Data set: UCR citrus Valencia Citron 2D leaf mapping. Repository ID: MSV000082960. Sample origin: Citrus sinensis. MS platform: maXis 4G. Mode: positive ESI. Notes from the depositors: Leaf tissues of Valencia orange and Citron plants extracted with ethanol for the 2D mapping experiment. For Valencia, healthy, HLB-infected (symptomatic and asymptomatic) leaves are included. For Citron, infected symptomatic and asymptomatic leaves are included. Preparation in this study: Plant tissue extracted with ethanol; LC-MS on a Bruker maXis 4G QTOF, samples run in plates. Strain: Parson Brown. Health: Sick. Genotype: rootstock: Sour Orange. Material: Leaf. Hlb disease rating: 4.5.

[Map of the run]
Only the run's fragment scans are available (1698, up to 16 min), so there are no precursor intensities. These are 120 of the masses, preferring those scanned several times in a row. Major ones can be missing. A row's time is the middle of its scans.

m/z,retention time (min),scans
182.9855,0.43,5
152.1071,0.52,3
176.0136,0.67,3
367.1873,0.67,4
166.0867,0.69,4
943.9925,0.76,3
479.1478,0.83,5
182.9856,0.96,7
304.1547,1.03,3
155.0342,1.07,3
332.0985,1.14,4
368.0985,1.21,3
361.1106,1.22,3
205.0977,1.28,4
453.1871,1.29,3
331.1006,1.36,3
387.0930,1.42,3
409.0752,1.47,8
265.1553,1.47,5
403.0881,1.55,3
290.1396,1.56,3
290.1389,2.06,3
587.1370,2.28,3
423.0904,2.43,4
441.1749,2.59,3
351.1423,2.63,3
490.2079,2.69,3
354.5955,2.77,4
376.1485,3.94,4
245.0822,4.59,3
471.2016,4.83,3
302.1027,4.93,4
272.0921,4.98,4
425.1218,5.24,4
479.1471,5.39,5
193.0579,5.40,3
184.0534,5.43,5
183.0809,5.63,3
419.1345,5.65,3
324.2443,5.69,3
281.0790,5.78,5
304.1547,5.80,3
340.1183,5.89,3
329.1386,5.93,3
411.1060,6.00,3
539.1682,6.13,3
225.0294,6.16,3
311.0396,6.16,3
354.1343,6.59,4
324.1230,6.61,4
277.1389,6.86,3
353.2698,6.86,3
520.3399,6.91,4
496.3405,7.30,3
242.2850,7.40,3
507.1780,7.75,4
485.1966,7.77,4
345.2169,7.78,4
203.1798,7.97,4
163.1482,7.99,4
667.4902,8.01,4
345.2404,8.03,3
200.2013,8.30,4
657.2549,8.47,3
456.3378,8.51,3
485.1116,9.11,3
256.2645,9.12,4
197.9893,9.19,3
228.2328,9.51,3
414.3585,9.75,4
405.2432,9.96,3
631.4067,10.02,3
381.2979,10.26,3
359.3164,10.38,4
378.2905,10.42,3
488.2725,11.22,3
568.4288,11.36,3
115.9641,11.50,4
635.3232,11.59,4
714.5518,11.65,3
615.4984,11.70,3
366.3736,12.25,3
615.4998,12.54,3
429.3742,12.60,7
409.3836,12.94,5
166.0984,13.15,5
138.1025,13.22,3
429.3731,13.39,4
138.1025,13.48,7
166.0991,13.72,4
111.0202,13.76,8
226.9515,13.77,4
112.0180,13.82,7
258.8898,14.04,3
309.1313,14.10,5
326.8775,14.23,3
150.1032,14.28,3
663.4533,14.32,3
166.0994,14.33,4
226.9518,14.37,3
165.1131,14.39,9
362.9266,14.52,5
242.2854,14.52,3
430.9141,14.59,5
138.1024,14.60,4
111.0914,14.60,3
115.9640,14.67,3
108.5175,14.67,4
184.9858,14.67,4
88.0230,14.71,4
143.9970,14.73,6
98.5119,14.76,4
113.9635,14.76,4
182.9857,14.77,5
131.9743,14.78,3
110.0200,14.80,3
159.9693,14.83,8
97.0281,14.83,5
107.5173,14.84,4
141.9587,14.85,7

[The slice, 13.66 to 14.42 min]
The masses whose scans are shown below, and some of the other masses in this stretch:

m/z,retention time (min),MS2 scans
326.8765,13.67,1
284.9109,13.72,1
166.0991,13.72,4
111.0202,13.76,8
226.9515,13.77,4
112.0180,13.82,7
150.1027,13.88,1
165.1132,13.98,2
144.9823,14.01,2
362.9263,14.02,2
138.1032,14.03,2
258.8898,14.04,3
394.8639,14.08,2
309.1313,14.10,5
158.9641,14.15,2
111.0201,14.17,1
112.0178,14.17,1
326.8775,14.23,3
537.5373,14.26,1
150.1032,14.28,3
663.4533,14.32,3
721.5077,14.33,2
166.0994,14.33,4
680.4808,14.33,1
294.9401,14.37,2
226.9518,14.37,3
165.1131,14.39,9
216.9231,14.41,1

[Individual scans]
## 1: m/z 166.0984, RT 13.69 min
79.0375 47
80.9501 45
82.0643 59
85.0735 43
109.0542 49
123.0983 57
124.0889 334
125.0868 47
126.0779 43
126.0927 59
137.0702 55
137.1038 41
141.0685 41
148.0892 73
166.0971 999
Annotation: The ion is C8H12N3O+. A better scan would help confirm this.

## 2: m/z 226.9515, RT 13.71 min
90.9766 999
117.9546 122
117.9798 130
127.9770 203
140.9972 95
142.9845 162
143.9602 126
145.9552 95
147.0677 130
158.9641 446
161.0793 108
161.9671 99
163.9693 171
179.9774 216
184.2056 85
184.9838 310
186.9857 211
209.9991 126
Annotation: Reads as salt cluster ion. A better scan would help confirm this. Confidence 0.78.

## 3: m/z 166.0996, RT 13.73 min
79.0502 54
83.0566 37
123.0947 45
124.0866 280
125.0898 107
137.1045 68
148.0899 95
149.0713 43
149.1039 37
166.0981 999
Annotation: Neutral losses: H2O to 148.0899, HNCO to 123.0947. No formula scored well. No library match.

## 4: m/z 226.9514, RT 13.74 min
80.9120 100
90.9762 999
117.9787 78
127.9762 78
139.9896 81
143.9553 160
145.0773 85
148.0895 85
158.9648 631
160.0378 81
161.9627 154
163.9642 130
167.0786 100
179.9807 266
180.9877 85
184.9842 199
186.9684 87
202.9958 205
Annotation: Reads as salt cluster ion. A better scan would help confirm this. Confidence 0.78.

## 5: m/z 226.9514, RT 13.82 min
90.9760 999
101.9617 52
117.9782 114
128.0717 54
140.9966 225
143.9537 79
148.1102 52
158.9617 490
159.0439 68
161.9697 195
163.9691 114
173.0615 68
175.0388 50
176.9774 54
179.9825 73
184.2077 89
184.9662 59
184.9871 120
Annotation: Reads as salt cluster ion. A better scan would help confirm this. Confidence 0.78.

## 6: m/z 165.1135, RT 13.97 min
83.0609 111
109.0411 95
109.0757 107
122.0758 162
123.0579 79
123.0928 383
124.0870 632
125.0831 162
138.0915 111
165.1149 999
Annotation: Best ion formula, uncertain: C8H13N4+. A better scan would help confirm this. Confidence 0.89.
Annotated peaks: 83.0609 = C4H7N2+ (C4H6N2 lost) | 109.0757 = C6H9N2+ (C2H4N2 lost) | 123.0928 = C7H11N2+ (CH2N2 lost) | 124.0870 = C6H10N3+ (C2H3N lost) | 125.0831 = C5H9N4+ (C3H4 lost) | 165.1149 = C8H13N4+ precursor

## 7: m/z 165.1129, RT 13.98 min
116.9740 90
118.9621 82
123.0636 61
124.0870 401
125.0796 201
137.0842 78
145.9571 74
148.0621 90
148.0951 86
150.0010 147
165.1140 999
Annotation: Best ion formula, uncertain: C8H13N4+. A better scan would help confirm this.

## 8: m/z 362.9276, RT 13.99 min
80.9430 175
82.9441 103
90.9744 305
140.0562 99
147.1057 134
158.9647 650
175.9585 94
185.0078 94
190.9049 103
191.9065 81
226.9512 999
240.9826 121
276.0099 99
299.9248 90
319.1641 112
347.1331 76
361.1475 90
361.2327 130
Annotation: Reads as salt cluster ion. A better scan would help confirm this. Confidence 0.77.

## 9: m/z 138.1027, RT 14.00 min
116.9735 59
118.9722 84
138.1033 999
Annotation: Best ion formula, uncertain: C7H12N3+. A better scan would help confirm this.

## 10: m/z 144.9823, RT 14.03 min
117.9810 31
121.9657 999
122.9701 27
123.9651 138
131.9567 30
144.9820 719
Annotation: Reads as inorganic or metal-containing ion. Confidence 0.80.

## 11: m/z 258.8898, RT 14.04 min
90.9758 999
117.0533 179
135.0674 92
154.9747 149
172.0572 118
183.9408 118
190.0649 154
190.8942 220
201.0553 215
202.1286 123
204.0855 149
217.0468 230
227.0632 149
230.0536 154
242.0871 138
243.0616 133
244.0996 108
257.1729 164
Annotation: Reads as salt cluster ion (CH5O4Cl2Na3K+). A better scan would help confirm this. Confidence 0.94.

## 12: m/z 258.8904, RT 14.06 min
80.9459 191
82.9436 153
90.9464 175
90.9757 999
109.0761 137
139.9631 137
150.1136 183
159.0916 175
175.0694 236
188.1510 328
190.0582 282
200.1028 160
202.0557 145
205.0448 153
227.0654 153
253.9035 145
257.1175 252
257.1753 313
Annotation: Reads as salt cluster ion (CH5O4Cl2Na3K+). A better scan would help confirm this. Confidence 0.93.

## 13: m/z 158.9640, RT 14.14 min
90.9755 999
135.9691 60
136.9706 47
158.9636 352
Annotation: Reads as salt cluster ion. A better scan would help confirm this. Confidence 0.95.

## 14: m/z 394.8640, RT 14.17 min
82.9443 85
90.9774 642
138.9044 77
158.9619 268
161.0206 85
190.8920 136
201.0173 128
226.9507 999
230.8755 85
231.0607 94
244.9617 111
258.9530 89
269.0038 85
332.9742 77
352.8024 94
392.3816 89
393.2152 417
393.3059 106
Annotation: Reads as inorganic or metal-containing ion. Confidence 0.80.

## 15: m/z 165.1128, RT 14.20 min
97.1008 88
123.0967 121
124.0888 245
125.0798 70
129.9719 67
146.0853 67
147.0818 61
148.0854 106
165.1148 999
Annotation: The ion is C8H13N4+. A better scan would help confirm this.

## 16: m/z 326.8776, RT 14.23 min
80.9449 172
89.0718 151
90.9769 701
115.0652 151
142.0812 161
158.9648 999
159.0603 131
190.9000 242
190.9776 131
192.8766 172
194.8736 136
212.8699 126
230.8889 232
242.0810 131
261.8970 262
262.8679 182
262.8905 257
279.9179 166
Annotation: Reads as inorganic or metal-containing ion. A better scan would help confirm this. Confidence 0.75.

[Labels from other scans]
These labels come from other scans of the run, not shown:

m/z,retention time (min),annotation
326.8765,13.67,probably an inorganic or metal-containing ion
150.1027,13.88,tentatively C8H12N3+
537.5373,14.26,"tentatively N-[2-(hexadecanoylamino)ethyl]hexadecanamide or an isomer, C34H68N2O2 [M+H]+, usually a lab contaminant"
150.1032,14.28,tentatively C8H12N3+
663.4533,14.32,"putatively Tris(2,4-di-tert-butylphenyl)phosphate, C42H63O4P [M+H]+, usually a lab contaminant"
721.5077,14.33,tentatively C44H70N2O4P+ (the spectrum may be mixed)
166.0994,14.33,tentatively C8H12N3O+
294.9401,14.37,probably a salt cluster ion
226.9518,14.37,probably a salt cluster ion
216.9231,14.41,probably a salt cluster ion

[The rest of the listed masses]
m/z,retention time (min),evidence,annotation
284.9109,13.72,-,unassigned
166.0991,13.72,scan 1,probably C8H12N3O+
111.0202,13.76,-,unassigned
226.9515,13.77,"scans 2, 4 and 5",probably a salt cluster ion
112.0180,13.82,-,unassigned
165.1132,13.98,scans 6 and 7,tentatively C8H13N4+
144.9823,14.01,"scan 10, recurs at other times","probably an inorganic or metal-containing ion (perhaps background, or a peak's tail)"
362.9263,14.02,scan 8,probably a salt cluster ion
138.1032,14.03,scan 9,tentatively C7H12N3+
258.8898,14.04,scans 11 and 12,probably a salt cluster ion
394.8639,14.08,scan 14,probably an inorganic or metal-containing ion
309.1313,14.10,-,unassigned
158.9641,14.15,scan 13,probably a salt cluster ion
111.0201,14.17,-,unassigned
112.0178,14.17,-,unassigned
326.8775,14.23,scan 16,probably an inorganic or metal-containing ion
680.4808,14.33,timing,"probably [M+NH4]+ of the molecule that gives 663.4533 (putatively Tris(2,4-di-tert-butylphenyl)phosphate), usually a lab contaminant"
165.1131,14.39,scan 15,probably C8H13N4+

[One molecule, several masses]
- At 14.32 min, 2 masses probably come from one molecule, putatively Tris(2,4-di-tert-butylphenyl)phosphate (C42H63O4P), usually a lab contaminant: 663.4533 [M+H]+ and 680.4808 [M+NH4]+.